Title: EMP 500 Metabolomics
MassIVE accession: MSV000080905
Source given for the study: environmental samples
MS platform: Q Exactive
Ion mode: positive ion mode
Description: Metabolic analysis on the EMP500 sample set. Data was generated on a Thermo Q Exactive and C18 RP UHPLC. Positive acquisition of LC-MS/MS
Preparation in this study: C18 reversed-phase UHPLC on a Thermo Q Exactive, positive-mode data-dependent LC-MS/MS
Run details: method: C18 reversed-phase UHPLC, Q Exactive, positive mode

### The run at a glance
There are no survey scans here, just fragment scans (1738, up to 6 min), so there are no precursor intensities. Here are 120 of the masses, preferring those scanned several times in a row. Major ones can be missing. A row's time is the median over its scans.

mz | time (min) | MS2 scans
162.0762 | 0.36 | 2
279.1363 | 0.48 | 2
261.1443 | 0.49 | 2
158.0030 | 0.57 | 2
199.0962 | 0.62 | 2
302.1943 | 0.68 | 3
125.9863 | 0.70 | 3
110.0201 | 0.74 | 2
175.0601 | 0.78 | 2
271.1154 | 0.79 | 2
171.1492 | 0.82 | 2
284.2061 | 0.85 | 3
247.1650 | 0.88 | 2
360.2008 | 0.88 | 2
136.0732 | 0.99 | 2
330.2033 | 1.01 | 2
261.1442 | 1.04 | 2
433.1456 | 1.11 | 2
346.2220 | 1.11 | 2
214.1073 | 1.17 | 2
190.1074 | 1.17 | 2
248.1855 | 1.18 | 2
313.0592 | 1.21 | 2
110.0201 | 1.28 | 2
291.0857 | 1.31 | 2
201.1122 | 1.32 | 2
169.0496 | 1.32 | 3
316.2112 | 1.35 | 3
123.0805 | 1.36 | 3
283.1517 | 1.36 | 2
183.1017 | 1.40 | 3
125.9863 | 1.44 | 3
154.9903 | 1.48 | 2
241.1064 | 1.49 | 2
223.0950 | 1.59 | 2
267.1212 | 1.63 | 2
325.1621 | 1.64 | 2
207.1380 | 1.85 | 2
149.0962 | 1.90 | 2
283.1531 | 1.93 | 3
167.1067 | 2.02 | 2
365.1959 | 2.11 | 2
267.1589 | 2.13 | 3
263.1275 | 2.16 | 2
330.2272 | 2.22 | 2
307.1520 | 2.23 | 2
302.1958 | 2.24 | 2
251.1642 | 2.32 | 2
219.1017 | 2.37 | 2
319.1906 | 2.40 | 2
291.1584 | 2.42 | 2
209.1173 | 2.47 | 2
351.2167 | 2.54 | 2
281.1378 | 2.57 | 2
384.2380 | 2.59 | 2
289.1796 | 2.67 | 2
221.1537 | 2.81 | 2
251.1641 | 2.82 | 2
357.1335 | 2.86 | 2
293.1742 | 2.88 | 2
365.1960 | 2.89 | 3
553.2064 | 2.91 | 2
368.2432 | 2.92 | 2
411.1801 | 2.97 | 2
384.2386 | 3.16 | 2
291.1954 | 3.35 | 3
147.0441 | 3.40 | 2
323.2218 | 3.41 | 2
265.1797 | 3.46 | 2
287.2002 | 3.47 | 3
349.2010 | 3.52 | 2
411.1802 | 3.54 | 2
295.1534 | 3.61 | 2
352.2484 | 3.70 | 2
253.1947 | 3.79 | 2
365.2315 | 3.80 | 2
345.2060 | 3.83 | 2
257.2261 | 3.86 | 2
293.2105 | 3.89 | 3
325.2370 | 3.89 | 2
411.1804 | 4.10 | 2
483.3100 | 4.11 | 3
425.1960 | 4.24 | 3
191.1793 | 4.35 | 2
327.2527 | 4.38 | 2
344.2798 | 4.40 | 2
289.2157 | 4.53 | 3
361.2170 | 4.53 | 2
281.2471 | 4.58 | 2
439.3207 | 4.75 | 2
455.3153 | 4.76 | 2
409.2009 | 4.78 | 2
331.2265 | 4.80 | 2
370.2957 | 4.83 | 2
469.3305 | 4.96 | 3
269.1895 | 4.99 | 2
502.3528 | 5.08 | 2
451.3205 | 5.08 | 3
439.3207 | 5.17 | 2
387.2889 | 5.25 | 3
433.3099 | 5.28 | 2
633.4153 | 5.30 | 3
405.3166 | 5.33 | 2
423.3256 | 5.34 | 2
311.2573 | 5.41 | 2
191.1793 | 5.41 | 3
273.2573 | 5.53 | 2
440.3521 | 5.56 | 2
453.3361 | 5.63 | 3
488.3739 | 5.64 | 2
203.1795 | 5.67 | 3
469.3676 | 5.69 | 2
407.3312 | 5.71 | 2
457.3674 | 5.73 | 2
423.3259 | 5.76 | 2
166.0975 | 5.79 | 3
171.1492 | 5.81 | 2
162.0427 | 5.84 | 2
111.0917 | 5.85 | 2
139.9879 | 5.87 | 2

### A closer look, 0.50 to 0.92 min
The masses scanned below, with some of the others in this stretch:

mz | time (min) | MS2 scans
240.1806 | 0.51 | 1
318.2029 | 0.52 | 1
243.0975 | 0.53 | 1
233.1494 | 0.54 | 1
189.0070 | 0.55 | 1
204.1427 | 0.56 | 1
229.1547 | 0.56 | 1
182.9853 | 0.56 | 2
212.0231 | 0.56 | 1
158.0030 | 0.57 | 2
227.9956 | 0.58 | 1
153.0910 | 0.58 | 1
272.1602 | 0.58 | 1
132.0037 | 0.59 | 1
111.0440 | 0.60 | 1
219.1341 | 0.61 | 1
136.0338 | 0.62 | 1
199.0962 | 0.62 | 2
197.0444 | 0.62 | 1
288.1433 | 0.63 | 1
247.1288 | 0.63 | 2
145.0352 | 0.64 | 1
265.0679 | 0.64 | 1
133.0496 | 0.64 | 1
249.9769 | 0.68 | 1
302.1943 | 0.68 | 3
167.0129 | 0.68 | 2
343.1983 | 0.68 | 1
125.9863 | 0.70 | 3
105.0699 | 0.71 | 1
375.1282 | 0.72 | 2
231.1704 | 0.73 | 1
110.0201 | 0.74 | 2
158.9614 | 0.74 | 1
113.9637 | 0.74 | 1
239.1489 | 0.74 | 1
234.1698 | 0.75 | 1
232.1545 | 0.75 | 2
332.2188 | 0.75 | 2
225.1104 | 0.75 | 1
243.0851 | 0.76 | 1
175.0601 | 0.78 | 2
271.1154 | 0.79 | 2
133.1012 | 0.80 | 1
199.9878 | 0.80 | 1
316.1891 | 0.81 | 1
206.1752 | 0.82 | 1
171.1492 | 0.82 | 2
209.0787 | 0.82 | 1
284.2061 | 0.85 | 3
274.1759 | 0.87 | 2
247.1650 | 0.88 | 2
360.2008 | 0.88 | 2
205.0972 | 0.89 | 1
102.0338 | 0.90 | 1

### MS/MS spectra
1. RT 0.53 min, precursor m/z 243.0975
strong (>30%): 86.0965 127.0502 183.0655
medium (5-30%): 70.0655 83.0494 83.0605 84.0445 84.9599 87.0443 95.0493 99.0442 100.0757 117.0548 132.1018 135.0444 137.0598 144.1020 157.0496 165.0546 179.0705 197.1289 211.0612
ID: Tentatively Thymidine, Cc1cn(C2CC(O)C(CO)O2)c(=O)[nH]c1=O (C10H14N2O5, [M+H]+).
Structure candidates for C10H14N2O5 [M+H]+, most likely first: Thymidine, Cc1cn(C2CC(O)C(CO)O2)c(=O)[nH]c1=O (63%) | CC(=O)C1=NC(=O)N(C2CC(O)C(CO)O2)C1 (4%) | CC=C1C(=O)NC(=O)N1C1CC(O)C(CO)O1 (4%) | none of these (29%)
Peaks: m/z 183.0655 C9H11O4+ loss of CH4N2O | m/z 165.0546 C9H9O3+ loss of CH6N2O2 | m/z 157.0496 C7H9O4+ loss of C3H6N2O | m/z 144.1020 C7H14NO2+ loss of C3HNO3 | m/z 137.0598 C8H9O2+ | m/z 135.0444 C8H7O2+ | m/z 127.0502 C5H7N2O2+ | m/z 117.0548 C5H9O3+ | m/z 100.0757 C5H10NO+ | m/z 99.0442 C5H7O2+ | m/z 95.0493 C6H7O+ | m/z 87.0443 C4H7O2+ | m/z 86.0965 C5H12N+ | m/z 84.0445 C4H6NO+ | m/z 83.0605 C4H7N2+ | m/z 83.0494 C5H7O+ | m/z 70.0655 C4H8N+

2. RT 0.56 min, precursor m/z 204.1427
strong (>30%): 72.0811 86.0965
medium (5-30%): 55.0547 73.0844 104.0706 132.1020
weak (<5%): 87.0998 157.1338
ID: Likely formula C10H21NOS ([M+H]+, ion C10H22NOS+).
Peaks: m/z 86.0965 C5H12N+ | m/z 72.0811 C4H10N+ | m/z 55.0547 C4H7+

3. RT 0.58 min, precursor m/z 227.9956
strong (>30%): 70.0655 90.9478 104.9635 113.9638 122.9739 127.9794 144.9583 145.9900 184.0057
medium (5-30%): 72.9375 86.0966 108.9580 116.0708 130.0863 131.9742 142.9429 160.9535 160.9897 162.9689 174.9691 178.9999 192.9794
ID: Reads as inorganic or metal-containing ion.

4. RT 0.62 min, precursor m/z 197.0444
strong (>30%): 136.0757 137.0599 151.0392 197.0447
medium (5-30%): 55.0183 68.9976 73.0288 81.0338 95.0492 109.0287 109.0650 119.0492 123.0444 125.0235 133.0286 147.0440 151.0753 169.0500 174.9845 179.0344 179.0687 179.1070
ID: Likely formula C9H8O5 ([M+H]+, ion C9H9O5+).
Structure candidates, most likely first: 2H-chromene-3,4,5,7-tetrol, OC1=C(O)c2c(O)cc(O)cc2OC1 as [M+H]+ (4%) | 2-hydroxy-3-(2,4,5-trihydroxyphenyl)propanoic acid, O=C(O)C(O)Cc1cc(O)c(O)cc1O as [M+H-H2O]+ (4%) | 3,4-Dihydroxyphenylpyruvic acid, O=C(O)C(=O)Cc1ccc(O)c(O)c1 as [M+H]+ (3%) | none of these (89%)
Peaks: m/z 197.0447 precursor | m/z 179.0344 C9H7O4+ loss of H2O | m/z 169.0500 C8H9O4+ loss of CO | m/z 151.0392 C8H7O3+ loss of CH2O2 | m/z 133.0286 C8H5O2+ loss of CH2O2 + H2O | m/z 125.0235 C6H5O3+ loss of C3H4O2 | m/z 123.0444 C7H7O2+ loss of C2H2O3 | m/z 119.0492 C8H7O+ loss of CH2O4 | m/z 109.0650 C7H9O+ loss of C2O4 | m/z 109.0287 C6H5O2+ loss of C3H4O3 | m/z 95.0492 C6H7O+ | m/z 81.0338 C5H5O+ | m/z 73.0288 C3H5O2+ | m/z 68.9976 C3HO2+ | m/z 55.0183 C3H3O+

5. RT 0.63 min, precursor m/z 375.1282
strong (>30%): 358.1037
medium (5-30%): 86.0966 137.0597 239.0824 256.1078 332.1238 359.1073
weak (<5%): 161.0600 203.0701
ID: Mass differences fit HNCO to 332.1238. Fragments with one fitting formula: 86.0966 C5H12N+. Candidate ion formulas, none certain: C17H19N4O6+, score 0.31; C13H25N2NaO7P+, score 0.16. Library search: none.

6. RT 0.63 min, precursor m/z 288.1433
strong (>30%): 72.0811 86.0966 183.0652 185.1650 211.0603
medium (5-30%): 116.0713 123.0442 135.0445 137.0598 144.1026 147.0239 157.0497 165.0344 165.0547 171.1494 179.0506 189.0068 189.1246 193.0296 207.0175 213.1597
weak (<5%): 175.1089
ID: Fragments with one fitting formula: 144.1026 C7H14NO2+, 123.0442 C7H7O2+, 116.0713 C5H10NO2+, 86.0966 C5H12N+, 72.0811 C4H10N+. Often a marker: 86.0966 (leucine or isoleucine immonium); isomers are possible. Candidate ion formulas, none certain: C13H22NO6+, score 0.29. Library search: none.

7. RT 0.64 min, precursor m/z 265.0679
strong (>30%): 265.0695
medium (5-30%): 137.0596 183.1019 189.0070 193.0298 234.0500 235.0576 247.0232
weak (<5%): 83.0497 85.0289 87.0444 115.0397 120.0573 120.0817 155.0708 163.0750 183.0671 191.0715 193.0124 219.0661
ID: Mass differences fit CH2O to 235.0576. Fragments with one fitting formula: 155.0708 C8H11O3+, 115.0397 C5H7O3+, 87.0444 C4H7O2+, 85.0289 C4H5O2+, 83.0497 C5H7O+. Candidate ion formulas, none certain: C11H14NaO6+, score 0.10. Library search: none.

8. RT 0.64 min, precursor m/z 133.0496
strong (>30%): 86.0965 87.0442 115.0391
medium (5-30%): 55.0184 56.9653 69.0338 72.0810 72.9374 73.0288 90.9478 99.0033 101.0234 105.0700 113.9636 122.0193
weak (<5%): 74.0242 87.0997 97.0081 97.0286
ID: Mass differences fit H2O to 115.0391, CH4O to 101.0234, CH2O2 to 87.0442, C2H4O2 to 73.0288. Fragments with one fitting formula: 115.0391 C5H7O3+, 101.0234 C4H5O3+, 87.0442 C4H7O2+, 73.0288 C3H5O2+, 69.0338 C4H5O+, 55.0184 C3H3O+. Formula: undetermined. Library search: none.

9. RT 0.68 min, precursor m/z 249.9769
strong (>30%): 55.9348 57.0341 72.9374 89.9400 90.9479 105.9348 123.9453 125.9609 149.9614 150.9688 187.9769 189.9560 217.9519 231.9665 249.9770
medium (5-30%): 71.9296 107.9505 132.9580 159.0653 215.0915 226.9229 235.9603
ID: Reads as inorganic or metal-containing ion.

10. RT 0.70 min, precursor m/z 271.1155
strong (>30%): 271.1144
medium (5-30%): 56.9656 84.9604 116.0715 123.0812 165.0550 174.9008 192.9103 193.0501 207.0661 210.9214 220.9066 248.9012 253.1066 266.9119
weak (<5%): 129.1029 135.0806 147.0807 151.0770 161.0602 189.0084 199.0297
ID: Reads as inorganic or metal-containing ion. This scan alone may not settle the call.

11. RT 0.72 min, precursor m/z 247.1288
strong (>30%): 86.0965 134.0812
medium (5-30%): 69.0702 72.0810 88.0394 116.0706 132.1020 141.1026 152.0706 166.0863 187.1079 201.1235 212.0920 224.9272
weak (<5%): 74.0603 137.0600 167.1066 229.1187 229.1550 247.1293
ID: Likely formula C10H18N2O5 ([M+H]+, ion C10H19N2O5+). Class: Carboxylic acids and derivatives.
Peaks: m/z 247.1293 precursor | m/z 212.0920 C10H14NO4+ loss of H2O + NH3 | m/z 201.1235 C9H17N2O3+ loss of CH2O2 | m/z 187.1079 C8H15N2O3+ loss of C2H4O2 | m/z 166.0863 C9H12NO2+ | m/z 152.0706 C8H10NO2+ | m/z 141.1026 C7H13N2O+ | m/z 137.0600 C8H9O2+ | m/z 134.0812 C5H12NO3+ | m/z 132.1020 C6H14NO2+ | m/z 116.0706 C5H10NO2+ | m/z 88.0394 C3H6NO2+ | m/z 86.0965 C5H12N+ | m/z 74.0603 C3H8NO+ | m/z 72.0810 C4H10N+ | m/z 69.0702 C5H9+

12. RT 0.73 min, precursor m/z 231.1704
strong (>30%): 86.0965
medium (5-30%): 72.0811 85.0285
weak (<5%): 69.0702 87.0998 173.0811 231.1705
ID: [M+H]+ of C11H22N2O3; a weak lead is H-Ile-Val-OH, CCC(C)C(N)C(=O)NC(C(=O)O)C(C)C or something close to it. Class: Carboxylic acids and derivatives.
Peaks: m/z 231.1705 precursor | m/z 86.0965 C5H12N+ | m/z 85.0285 C4H5O2+ | m/z 72.0811 C4H10N+ | m/z 69.0702 C5H9+

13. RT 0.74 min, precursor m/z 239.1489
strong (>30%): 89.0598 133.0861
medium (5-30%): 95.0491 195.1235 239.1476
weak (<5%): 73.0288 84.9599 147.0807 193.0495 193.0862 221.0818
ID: Tentatively pentaethylene glycol, OCCOCCOCCOCCOCCO (C10H22O6, [M+H]+).
Structure candidates for C10H22O6 [M+H]+, most likely first: pentaethylene glycol, OCCOCCOCCOCCOCCO (60%) | 2-[2-[1-[2-(2-hydroxyethoxy)ethoxy]ethoxy]ethoxy]ethanol, CC(OCCOCCO)OCCOCCO (4%) | none of these (36%)
Peaks: m/z 239.1476 precursor | m/z 195.1235 C8H19O5+ loss of C2H4O | m/z 95.0491 C6H7O+ | m/z 89.0598 C4H9O2+

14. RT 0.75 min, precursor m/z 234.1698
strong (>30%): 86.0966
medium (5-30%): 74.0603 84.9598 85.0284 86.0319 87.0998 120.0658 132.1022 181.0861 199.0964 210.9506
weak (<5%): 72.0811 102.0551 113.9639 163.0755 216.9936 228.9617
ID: Likely formula C11H23NO4 ([M+H]+, ion C11H24NO4+). Class: Carboxylic acids and derivatives.
Peaks: m/z 132.1022 C6H14NO2+ | m/z 120.0658 C4H10NO3+ | m/z 102.0551 C4H8NO2+ | m/z 86.0966 C5H12N+ | m/z 85.0284 C4H5O2+ | m/z 74.0603 C3H8NO+ | m/z 72.0811 C4H10N+

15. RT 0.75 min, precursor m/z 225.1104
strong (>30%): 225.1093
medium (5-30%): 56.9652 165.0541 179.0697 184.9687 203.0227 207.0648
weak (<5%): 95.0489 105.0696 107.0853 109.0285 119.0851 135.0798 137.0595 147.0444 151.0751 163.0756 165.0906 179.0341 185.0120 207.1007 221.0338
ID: Tentative composition C10H18NaO4+. The call may need more than this one scan.

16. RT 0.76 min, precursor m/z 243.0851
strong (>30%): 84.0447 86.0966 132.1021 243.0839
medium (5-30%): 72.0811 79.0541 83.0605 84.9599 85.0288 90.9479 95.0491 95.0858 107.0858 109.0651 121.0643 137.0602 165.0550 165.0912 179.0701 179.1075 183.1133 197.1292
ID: Mass differences fit CH2O2 + H2O to 179.0701. Fragments with one fitting formula: 109.0651 C7H9O+, 107.0858 C8H11+, 95.0858 C7H11+, 85.0288 C4H5O2+, 84.0447 C4H6NO+, 83.0605 C4H7N2+, 79.0541 C6H7+, 72.0811 C4H10N+. Often a marker: 84.0447 (glutamate or glutamine fragment); isomers are possible. Formula: undetermined. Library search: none.

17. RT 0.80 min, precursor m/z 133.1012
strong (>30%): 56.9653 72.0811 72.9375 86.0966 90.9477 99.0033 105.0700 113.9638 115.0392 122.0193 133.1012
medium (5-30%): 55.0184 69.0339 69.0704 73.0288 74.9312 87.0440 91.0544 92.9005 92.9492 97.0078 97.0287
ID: Mass differences fit C2H4 to 105.0700, C3H6 to 91.0544. Fragments with one fitting formula: 105.0700 C8H9+, 91.0544 C7H7+, 69.0704 C5H9+. Often a marker: 91.0544 (benzyl or tropylium); isomers are possible. Formula: undetermined. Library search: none.

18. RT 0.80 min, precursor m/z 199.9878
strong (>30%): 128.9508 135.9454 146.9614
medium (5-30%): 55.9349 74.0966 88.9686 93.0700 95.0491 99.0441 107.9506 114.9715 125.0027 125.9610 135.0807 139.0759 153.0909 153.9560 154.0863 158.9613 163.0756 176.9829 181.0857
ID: Reads as inorganic or metal-containing ion.

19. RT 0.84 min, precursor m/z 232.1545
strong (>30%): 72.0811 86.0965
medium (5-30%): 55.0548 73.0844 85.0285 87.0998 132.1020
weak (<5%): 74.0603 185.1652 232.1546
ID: Ion formula C11H22NO4+; adduct and structure open.
Peaks: m/z 232.1546 precursor | m/z 132.1020 C6H14NO2+ | m/z 86.0965 C5H12N+ | m/z 85.0285 C4H5O2+ | m/z 74.0603 C3H8NO+ | m/z 72.0811 C4H10N+ | m/z 55.0548 C4H7+

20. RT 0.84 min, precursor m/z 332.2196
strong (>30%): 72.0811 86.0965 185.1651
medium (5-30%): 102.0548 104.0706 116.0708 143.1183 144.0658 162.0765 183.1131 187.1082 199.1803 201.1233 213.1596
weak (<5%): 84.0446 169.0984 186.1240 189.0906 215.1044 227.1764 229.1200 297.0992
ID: Likely formula C15H29N3O5 ([M+H]+, ion C15H30N3O5+).
Structure candidates for C15H29N3O5 [M+H]+, most likely first: Leu-Val-Thr, CC(C)CC(N)C(=O)NC(C(=O)NC(C(=O)O)C(C)O)C(C)C (8%) | Ile-Val-Thr, CCC(C)C(N)C(=O)NC(C(=O)NC(C(=O)O)C(C)O)C(C)C (3%) | none of these (89%)
Peaks: m/z 227.1764 C12H23N2O2+ | m/z 213.1596 C11H21N2O2+ | m/z 201.1233 C9H17N2O3+ | m/z 199.1803 C11H23N2O+ | m/z 189.0906 C12H13O2+ | m/z 187.1082 C8H15N2O3+ | m/z 186.1240 C8H16N3O2+ | m/z 185.1651 C10H21N2O+ | m/z 183.1131 C9H15N2O2+ | m/z 162.0765 C6H12NO4+ | m/z 144.0658 C6H10NO3+ | m/z 143.1183 C7H15N2O+ | m/z 116.0708 C5H10NO2+ | m/z 104.0706 C4H10NO2+ | m/z 102.0548 C4H8NO2+ | m/z 86.0965 C5H12N+ | m/z 84.0446 C4H6NO+ | m/z 72.0811 C4H10N+

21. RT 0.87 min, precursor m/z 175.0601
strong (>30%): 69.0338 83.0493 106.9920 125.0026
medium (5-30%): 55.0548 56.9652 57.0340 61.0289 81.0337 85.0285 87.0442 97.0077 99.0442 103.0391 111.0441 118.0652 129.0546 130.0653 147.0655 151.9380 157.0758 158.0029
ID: Ion formula C7H11O5+; adduct and structure open. Some main peaks are unassigned, so the spectrum may be mixed.

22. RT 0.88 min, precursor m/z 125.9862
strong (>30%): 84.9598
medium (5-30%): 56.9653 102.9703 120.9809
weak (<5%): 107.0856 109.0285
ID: Reads as calcium adduct ion (CaC3H4NO2+).

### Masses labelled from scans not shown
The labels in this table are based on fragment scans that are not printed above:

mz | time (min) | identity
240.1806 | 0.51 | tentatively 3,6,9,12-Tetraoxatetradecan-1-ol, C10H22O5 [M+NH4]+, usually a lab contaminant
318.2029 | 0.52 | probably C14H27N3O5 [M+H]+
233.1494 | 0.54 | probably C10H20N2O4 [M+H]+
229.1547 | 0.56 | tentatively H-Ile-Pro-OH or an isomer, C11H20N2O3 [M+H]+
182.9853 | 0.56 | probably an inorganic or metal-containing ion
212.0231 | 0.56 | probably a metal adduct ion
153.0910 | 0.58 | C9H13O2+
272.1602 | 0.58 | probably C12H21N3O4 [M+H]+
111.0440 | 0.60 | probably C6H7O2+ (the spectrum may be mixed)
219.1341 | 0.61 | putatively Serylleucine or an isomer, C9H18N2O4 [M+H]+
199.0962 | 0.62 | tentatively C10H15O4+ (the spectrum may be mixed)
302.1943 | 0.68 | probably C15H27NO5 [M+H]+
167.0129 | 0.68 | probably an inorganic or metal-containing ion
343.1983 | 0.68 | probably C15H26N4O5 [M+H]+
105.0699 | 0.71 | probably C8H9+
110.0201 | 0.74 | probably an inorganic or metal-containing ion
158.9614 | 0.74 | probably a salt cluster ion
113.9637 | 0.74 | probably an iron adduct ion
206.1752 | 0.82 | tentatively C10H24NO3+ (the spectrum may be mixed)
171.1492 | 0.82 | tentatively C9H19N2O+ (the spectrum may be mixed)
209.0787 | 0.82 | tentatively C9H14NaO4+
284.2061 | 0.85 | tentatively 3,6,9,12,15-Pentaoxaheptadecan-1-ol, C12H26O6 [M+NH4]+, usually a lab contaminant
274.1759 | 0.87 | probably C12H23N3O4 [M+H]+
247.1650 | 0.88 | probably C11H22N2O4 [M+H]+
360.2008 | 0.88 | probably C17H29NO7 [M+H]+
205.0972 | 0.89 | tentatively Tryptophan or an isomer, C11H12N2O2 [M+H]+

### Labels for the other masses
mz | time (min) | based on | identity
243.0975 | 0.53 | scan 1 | tentatively Thymidine, C10H14N2O5 [M+H]+
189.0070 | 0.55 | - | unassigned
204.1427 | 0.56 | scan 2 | probably C10H21NOS [M+H]+
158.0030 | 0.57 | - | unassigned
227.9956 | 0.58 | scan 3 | probably an inorganic or metal-containing ion
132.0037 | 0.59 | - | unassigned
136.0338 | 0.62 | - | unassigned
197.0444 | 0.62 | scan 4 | probably C9H8O5 [M+H]+
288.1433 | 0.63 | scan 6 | unassigned
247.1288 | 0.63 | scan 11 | probably C10H18N2O5 [M+H]+
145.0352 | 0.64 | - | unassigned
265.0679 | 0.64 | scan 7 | unassigned
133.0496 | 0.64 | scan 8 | unassigned
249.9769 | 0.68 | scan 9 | probably an inorganic or metal-containing ion
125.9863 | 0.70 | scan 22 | probably a calcium adduct ion
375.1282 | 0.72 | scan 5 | unassigned
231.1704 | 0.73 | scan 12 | tentatively H-Ile-Val-OH or an isomer, C11H22N2O3 [M+H]+
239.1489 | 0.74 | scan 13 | tentatively pentaethylene glycol, C10H22O6 [M+H]+, usually a lab contaminant
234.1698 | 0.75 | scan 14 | probably C11H23NO4 [M+H]+
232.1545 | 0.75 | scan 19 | C11H22NO4+
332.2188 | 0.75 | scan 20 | probably C15H29N3O5 [M+H]+
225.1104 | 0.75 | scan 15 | tentatively C10H18NaO4+
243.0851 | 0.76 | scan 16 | unassigned
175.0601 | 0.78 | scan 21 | probably C7H11O5+ (the spectrum may be mixed)
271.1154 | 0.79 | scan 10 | probably an inorganic or metal-containing ion
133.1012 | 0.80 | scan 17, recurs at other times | unassigned (perhaps background, or a peak's tail)
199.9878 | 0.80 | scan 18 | probably an inorganic or metal-containing ion
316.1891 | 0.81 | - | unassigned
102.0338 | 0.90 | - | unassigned